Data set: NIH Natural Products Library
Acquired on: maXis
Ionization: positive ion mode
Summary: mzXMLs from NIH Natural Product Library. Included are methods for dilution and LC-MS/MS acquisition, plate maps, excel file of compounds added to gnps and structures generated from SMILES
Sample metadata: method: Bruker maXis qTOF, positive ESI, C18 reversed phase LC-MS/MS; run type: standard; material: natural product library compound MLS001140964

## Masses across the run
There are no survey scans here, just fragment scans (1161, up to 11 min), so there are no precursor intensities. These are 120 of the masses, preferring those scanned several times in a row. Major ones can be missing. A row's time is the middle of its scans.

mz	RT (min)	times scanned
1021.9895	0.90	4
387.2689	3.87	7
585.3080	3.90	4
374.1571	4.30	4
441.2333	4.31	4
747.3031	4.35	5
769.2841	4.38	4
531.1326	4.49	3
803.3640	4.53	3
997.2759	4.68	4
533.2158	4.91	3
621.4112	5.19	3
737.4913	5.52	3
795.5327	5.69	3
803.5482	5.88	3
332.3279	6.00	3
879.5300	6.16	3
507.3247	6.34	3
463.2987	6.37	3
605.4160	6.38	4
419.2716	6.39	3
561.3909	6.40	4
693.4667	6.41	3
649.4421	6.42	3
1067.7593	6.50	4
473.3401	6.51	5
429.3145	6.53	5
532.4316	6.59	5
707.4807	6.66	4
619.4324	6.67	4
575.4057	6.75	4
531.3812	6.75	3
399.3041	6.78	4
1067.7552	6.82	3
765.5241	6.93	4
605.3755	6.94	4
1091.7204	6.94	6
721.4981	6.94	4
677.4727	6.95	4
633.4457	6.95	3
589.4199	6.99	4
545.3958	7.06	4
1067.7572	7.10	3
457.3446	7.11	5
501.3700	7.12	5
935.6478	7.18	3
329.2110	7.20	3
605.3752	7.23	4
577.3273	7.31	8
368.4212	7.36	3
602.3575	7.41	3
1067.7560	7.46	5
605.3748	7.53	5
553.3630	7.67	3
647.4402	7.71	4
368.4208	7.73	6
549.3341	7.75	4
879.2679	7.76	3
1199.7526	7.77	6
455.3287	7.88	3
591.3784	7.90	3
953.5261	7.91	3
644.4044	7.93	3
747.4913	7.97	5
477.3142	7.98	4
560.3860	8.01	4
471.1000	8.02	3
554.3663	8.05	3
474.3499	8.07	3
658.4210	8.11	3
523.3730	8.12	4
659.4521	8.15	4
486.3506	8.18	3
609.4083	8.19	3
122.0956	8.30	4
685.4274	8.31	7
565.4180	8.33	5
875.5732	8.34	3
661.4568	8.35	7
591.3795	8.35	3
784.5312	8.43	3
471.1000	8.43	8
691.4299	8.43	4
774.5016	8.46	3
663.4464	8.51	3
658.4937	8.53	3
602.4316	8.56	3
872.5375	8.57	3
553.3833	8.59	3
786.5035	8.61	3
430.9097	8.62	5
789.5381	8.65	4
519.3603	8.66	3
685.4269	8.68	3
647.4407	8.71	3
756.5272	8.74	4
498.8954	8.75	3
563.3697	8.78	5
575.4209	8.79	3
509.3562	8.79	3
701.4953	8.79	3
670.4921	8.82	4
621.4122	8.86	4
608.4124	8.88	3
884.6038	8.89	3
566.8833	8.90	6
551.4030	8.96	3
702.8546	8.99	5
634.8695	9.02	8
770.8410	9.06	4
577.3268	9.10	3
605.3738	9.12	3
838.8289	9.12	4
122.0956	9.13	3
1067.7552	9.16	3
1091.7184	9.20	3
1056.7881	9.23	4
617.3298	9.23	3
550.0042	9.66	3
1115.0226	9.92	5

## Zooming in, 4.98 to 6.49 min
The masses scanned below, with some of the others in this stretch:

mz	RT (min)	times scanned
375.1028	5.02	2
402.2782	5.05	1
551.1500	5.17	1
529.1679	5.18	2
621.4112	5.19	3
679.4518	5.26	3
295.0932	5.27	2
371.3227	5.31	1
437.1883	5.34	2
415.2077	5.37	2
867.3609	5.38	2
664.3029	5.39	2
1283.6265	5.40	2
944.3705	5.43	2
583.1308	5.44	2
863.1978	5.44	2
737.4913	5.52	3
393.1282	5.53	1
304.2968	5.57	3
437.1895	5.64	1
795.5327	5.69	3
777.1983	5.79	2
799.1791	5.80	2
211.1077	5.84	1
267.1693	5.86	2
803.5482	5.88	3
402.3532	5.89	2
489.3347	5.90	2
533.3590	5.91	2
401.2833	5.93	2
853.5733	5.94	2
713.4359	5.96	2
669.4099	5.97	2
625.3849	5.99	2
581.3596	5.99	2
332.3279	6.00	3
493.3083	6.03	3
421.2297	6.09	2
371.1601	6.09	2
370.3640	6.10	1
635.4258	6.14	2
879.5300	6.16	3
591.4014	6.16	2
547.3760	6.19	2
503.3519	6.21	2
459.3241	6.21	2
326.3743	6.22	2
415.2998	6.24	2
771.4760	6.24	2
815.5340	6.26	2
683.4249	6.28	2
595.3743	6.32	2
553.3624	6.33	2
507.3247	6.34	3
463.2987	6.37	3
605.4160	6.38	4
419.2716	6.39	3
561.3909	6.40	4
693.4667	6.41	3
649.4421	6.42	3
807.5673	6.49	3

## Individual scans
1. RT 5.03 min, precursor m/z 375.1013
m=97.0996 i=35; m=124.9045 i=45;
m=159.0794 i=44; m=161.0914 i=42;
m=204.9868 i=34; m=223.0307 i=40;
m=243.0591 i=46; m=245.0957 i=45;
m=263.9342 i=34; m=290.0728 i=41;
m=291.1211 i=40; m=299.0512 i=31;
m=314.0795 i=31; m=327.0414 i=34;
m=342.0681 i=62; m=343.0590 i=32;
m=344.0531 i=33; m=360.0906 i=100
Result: Neutral losses: C5H8O4 to 243.0591. By mass alone: 97.0996 C7H13+.

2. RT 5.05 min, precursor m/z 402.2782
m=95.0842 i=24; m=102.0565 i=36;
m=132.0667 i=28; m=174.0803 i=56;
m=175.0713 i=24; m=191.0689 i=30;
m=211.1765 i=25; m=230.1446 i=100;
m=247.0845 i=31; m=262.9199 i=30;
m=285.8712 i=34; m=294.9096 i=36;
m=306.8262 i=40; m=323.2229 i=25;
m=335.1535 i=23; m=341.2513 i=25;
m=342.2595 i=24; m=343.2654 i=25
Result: Neutral losses: C2H4O2 to 342.2595. By mass alone: 102.0565 C4H8NO2+.

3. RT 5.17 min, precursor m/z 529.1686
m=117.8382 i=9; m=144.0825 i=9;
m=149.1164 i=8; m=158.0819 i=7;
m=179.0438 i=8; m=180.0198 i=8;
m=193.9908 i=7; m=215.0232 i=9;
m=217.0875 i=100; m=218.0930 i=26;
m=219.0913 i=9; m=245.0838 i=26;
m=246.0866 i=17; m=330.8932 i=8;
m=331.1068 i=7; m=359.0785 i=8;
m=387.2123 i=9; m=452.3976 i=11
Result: Likely CCC(NC(=O)Cc1c(C)c2ccc(OC)c(C)c2oc1=O)C(=O)NC(Cc1ccc(Cl)cc1)C(=O)O or a close isomer (C27H29ClN2O7, [M+H]+). Likely class: Carboxylic acids and derivatives.
Assigned peaks: 144.0825: C10H10N+; 149.1164: C7H17O3+; 158.0819: C7H12NO3+; 179.0438: C8H7N2O3+; 180.0198: C9H7ClNO+; 217.0875: C13H13O3+; 359.0785: C18H16ClN2O4+; 387.2123: C25H27N2O2+

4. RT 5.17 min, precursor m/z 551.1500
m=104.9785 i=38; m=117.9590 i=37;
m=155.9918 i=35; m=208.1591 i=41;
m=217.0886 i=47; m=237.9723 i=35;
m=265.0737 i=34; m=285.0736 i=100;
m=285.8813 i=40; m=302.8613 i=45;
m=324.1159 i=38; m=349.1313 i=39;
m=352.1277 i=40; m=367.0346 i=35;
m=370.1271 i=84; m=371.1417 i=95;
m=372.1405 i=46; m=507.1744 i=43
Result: Comes out with scan 3, and together they fit one molecule, C27H29ClN2O7, as [M+H]+ there and [M+Na]+ here. Likely CCC(NC(=O)Cc1c(C)c2ccc(OC)c(C)c2oc1=O)C(=O)NC(Cc1ccc(Cl)cc1)C(=O)O or a close isomer (C27H29ClN2O7, [M+Na]+). This ion alone may not settle the call.

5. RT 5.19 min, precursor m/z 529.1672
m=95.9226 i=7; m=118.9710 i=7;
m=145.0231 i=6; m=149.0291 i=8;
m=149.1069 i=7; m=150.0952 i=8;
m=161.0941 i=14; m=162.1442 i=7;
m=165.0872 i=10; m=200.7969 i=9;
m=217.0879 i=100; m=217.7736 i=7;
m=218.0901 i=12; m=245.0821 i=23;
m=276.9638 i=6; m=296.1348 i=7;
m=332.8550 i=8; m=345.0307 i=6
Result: Likely CCC(NC(=O)Cc1c(C)c2ccc(OC)c(C)c2oc1=O)C(=O)NC(Cc1ccc(Cl)cc1)C(=O)O or a close isomer (C27H29ClN2O7, [M+H]+). This scan alone may not settle the call.
Assigned peaks: 145.0231: C4H5N2O4+; 149.1069: C9H13N2+; 161.0941: C6H13N2O3+; 165.0872: C5H13N2O4+; 217.0879: C13H13O3+; 345.0307: C16H10ClN2O5+

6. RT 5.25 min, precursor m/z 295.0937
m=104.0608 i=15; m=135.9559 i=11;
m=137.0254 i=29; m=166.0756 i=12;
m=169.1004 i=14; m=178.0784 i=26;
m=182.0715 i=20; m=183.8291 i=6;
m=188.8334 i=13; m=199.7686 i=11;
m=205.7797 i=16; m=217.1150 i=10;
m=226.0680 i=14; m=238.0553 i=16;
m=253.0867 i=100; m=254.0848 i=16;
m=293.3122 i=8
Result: [M+H]+ of C18H14O4; a weak lead is 7-Acetoxy-2-methylisoflavone, CC(=O)Oc1ccc2c(=O)c(-c3ccccc3)c(C)oc2c1 or something close to it.
Assigned peaks: 137.0254: C7H5O3+; 253.0867: C16H13O3+ loss of C2H2O
Candidates for C18H14O4 [M+H]+, with the chance of each: 36% 7-Acetoxy-2-methylisoflavone, CC(=O)Oc1ccc2c(=O)c(-c3ccccc3)c(C)oc2c1; 64% not listed

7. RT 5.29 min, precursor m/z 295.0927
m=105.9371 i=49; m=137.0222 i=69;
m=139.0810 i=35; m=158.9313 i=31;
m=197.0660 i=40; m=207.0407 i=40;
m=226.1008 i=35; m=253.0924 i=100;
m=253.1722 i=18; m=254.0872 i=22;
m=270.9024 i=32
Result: Best ion formula, uncertain: C18H15O4+. This scan alone may not settle the call. Some main peaks are unassigned, so the spectrum may be mixed.

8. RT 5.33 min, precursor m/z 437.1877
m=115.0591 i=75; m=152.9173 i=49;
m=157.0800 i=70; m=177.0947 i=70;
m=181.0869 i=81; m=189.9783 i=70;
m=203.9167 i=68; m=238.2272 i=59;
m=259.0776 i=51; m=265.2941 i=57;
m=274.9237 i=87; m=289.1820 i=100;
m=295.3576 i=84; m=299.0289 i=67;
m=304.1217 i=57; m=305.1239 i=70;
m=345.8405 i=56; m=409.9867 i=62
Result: Best ion formula, uncertain: C24H30NaO6+. This scan alone may not settle the call. Some main peaks are unassigned, so the spectrum may be mixed.

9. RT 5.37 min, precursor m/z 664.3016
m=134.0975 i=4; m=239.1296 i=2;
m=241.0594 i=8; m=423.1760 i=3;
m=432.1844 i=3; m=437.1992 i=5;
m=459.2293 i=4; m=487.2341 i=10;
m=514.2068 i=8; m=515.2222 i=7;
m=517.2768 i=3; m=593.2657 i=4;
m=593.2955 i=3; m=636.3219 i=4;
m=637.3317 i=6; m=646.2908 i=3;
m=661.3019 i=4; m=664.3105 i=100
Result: Neutral losses: H2O to 646.2908. Candidate ion formulas, none certain: C33H46NO13+, score 0.18.

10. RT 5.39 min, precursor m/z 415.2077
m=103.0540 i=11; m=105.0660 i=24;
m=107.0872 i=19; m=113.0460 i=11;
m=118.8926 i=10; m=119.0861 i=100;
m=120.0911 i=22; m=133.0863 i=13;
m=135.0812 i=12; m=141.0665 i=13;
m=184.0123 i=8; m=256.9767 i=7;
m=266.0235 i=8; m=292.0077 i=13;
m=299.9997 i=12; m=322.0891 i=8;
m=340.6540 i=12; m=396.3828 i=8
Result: Ion C24H31O6+, likely [M+H]+ of C24H30O6; structure open. This scan alone may not settle the call.
Assigned peaks: 103.0540: C8H7+; 107.0872: C8H11+; 119.0861: C9H11+; 135.0812: C9H11O+
Candidates, with the chance of each: 11% COCC(Cc1ccc(OC)c(OC)c1)C(COC)Cc1cc(OC)c2c(c1)OCO2 as [M+H-H2O]+; 10% Dimethyldibenzylidene sorbitol, Cc1ccc(C2OC3COC(c4ccc(C)c(C)c4)OC3C(C(O)CO)O2)cc1C as [M+H]+; 79% not listed

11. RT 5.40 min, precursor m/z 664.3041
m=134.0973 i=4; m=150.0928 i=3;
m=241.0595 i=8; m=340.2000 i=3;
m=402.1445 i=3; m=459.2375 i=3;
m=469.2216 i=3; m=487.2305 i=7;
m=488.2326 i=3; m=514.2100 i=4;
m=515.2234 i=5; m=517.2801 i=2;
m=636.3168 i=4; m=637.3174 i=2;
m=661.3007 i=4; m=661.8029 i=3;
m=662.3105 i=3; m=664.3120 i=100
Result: Neutral losses: CO to 636.3168, C12H20O10 to 340.2000.

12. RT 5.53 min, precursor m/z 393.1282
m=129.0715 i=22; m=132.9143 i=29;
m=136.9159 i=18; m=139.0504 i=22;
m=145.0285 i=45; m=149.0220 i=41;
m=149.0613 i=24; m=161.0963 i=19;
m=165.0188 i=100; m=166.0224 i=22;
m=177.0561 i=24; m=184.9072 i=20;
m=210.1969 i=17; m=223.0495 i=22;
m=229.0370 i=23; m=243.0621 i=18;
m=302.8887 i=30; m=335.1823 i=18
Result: Candidate ion formulas, none certain: C18H21N2O8+, score 0.10.

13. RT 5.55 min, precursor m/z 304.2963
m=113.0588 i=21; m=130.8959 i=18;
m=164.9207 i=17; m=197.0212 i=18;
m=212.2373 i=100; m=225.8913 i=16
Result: The ion is C21H38N+. Likely class: Benzene and substituted derivatives. This scan alone may not settle the call.
Assigned peaks: 212.2373: C14H30N+ loss of C7H8

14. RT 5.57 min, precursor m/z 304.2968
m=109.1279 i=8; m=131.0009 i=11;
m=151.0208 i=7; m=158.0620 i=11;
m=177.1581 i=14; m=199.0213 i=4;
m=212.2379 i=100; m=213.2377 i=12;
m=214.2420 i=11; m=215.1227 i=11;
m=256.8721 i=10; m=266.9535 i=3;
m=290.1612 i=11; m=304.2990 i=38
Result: The ion is C21H38N+. Likely class: Benzene and substituted derivatives. This scan alone may not settle the call.
Assigned peaks: 212.2379: C14H30N+ loss of C7H8; 304.2990: precursor

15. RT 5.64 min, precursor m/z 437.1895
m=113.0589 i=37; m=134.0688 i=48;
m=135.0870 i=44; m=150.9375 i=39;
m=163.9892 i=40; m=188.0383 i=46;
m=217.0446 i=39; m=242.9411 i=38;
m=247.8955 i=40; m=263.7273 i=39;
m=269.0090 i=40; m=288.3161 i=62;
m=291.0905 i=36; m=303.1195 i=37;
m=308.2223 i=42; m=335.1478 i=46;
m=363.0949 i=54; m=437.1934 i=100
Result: Best ion formula, uncertain: C24H30NaO6+. This ion alone may not settle the call. Some main peaks are unassigned, so the spectrum may be mixed.

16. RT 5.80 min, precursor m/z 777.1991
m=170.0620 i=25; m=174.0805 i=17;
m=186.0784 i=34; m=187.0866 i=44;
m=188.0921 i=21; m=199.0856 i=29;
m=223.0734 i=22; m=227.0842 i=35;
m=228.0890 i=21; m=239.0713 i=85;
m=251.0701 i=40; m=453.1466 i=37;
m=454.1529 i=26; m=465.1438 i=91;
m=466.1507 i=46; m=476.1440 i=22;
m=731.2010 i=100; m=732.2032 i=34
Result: Neutral losses: CH2O2 to 731.2010.

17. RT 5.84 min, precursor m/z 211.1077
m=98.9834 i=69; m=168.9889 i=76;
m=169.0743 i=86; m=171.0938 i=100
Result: Best ion formula, uncertain: C8H20O4P+. Some main peaks are unassigned, so the spectrum may be mixed.

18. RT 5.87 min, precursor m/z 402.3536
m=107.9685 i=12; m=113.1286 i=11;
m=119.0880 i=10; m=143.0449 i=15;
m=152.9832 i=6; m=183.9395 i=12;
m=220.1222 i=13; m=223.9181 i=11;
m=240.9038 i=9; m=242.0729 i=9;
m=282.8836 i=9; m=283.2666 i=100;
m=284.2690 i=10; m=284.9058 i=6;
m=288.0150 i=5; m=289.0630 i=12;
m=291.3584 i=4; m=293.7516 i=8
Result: Best ion formula, uncertain: C23H48NO4+. This scan alone may not settle the call.

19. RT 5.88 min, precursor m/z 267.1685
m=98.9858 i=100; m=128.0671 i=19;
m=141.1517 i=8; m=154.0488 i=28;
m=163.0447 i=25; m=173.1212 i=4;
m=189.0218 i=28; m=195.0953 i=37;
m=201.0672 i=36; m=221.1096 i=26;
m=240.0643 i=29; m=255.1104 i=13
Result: The ion is C12H28O4P+. This scan alone may not settle the call. Some main peaks are unassigned, so the spectrum may be mixed.

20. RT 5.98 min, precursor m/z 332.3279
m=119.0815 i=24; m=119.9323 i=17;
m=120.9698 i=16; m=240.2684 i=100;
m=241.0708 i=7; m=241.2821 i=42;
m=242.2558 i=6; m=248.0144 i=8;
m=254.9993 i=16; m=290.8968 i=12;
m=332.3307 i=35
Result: [M]+ of C23H42N; a weak lead is Benzyl-dimethyl-tetradecylammonium, CCCCCCCCCCCCCC[N+](C)(C)Cc1ccccc1 or something close to it.

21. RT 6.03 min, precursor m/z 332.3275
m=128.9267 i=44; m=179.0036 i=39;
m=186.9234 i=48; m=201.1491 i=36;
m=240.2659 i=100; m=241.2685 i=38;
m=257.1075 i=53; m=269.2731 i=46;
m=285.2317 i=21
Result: Best ion formula, uncertain: C23H42N+. This scan alone may not settle the call. Some main peaks are unassigned, so the spectrum may be mixed.

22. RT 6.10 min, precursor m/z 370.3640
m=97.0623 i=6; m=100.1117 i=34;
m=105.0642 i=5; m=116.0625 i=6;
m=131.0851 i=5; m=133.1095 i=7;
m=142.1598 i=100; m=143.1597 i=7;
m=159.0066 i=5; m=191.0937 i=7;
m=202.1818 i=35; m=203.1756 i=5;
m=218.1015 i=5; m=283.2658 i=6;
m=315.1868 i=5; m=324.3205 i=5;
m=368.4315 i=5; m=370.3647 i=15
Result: Ion C23H48NO2+, likely [M+H]+ of C23H47NO2; structure open.
Assigned peaks: 100.1117: C6H14N+; 142.1598: C9H20N+; 202.1818: C11H24NO2+; 283.2658: C18H35O2+ loss of C5H13N; 370.3647: precursor
Candidates for C23H47NO2 [M+H]+, with the chance of each: 15% CCCCCCCCCCCCOC(=O)CCN(CCCC)CCCC (in silico); 85% not listed

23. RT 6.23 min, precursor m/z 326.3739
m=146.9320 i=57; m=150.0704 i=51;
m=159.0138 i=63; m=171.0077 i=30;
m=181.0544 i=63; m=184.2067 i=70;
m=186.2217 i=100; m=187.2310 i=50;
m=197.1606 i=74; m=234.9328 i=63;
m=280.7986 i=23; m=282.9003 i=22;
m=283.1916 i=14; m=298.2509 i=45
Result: Best ion formula, uncertain: C22H48N+. This scan alone may not settle the call. Some main peaks are unassigned, so the spectrum may be mixed.

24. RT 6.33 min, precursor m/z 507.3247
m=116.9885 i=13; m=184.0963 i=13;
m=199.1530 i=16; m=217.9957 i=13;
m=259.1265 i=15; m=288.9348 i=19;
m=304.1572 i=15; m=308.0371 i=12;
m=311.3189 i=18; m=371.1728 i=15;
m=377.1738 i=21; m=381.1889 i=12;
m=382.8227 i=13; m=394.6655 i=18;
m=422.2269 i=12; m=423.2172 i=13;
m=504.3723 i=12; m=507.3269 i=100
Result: Best ion formula, uncertain: C29H47O7+. This scan alone may not settle the call. Some main peaks are unassigned, so the spectrum may be mixed.

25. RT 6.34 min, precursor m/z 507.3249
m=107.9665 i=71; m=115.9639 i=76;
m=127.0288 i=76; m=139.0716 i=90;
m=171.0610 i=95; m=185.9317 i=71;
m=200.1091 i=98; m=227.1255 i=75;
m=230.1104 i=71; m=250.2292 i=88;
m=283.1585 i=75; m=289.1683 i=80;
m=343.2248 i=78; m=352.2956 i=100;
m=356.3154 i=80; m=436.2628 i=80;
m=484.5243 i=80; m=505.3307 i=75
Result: Best ion formula, uncertain: C29H47O7+. This scan alone may not settle the call.

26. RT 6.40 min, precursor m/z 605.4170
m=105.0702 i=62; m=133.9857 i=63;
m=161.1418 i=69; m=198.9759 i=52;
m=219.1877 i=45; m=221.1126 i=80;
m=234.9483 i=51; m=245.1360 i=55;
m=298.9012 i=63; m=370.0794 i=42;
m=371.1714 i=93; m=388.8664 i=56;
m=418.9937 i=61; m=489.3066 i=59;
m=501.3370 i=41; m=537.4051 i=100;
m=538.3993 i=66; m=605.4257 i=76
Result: Best ion formula, uncertain: C30H62NaO10+. This ion alone may not settle the call. Some main peaks are unassigned, so the spectrum may be mixed.

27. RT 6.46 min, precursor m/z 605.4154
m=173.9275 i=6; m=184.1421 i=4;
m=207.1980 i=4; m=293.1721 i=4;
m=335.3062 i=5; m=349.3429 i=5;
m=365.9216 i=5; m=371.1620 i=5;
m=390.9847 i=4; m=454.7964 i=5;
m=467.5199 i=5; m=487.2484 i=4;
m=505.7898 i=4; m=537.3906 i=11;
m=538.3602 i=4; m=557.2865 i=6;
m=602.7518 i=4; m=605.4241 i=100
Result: Best ion formula, uncertain: C30H62NaO10+. This ion alone may not settle the call.

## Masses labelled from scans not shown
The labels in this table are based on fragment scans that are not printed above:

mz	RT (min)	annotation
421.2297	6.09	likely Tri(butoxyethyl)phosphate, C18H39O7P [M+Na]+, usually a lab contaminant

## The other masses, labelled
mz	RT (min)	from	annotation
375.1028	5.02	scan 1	unassigned
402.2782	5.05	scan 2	unassigned
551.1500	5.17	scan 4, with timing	probably [M+Na]+ of the molecule that gives 529.1679 (C27H29ClN2O7)
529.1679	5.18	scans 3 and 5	likely CCC(NC(=O)Cc1c(C)c2ccc(OC)c(C)c2oc1=O)C(=O)NC(Cc1ccc(Cl)cc1)C(=O)O or an isomer, C27H29ClN2O7 [M+H]+
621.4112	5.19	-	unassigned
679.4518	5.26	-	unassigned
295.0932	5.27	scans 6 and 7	tentatively 7-Acetoxy-2-methylisoflavone or an isomer, C18H14O4 [M+H]+
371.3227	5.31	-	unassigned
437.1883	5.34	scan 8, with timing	probably [M+Na]+ of the molecule that gives 415.2077 (C24H30O6)
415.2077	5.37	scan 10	probably C24H30O6 [M+H]+
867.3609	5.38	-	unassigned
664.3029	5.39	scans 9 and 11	unassigned
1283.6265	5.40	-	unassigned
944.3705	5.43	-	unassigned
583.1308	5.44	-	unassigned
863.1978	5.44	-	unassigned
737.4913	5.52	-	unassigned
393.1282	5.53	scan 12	unassigned
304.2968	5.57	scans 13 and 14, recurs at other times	probably C21H38N+ (perhaps background, or a peak's tail)
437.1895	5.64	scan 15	tentatively C24H30NaO6+ (the spectrum may be mixed)
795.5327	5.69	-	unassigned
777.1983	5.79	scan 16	unassigned
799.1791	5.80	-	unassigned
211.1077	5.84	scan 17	tentatively C8H20O4P+ (the spectrum may be mixed)
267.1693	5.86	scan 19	probably C12H28O4P+ (the spectrum may be mixed)
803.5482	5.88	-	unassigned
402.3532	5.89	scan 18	tentatively C23H48NO4+
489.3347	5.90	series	probably an ethoxylated polymer, one of a series with steps of C2H4O
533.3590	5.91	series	probably an ethoxylated polymer, one of a series with steps of C2H4O
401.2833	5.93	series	probably an ethoxylated polymer, one of a series with steps of C2H4O
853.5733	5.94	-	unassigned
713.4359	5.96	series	probably an ethoxylated polymer, one of a series with steps of C2H4O
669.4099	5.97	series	probably an ethoxylated polymer, one of a series with steps of C2H4O
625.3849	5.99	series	probably an ethoxylated polymer, one of a series with steps of C2H4O
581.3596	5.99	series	probably an ethoxylated polymer, one of a series with steps of C2H4O
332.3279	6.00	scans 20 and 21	tentatively Benzyl-dimethyl-tetradecylammonium or an isomer, C23H42N [M]+, usually a lab contaminant
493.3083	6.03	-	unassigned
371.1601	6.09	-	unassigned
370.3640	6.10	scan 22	probably C23H47NO2 [M+H]+
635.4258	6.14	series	probably an ethoxylated polymer, one of a series with steps of C2H4O
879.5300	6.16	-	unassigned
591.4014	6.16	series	probably an ethoxylated polymer, one of a series with steps of C2H4O
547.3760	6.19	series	probably an ethoxylated polymer, one of a series with steps of C2H4O
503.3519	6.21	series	probably an ethoxylated polymer, one of a series with steps of C2H4O
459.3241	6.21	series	probably an ethoxylated polymer, one of a series with steps of C2H4O
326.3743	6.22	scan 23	tentatively C22H48N+ (the spectrum may be mixed)
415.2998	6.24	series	probably an ethoxylated polymer, one of a series with steps of C2H4O
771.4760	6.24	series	probably an ethoxylated polymer, one of a series with steps of C2H4O
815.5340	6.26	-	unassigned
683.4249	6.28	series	probably an ethoxylated polymer, one of a series with steps of C2H4O
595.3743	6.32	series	probably an ethoxylated polymer, one of a series with steps of C2H4O
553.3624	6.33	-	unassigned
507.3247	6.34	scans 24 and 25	tentatively C29H47O7+ (the spectrum may be mixed), in a PEG-type series, so probably a contaminant
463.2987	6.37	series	probably an ethoxylated polymer, one of a series with steps of C2H4O
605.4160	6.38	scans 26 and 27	tentatively C30H62NaO10+ (the spectrum may be mixed)
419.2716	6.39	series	probably an ethoxylated polymer, one of a series with steps of C2H4O
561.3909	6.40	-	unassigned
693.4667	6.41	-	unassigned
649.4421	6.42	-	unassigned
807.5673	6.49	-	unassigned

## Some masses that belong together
- At 5.18 min, 2 masses probably come from one molecule, likely CCC(NC(=O)Cc1c(C)c2ccc(OC)c(C)c2oc1=O)C(=O)NC(Cc1ccc(Cl)cc1)C(=O)O or an isomer (C27H29ClN2O7): 529.1679 [M+H]+ and 551.1500 [M+Na]+.
- At 5.37 min, 2 masses probably come from one molecule, C24H30O6: 415.2077 [M+H]+ and 437.1883 [M+Na]+.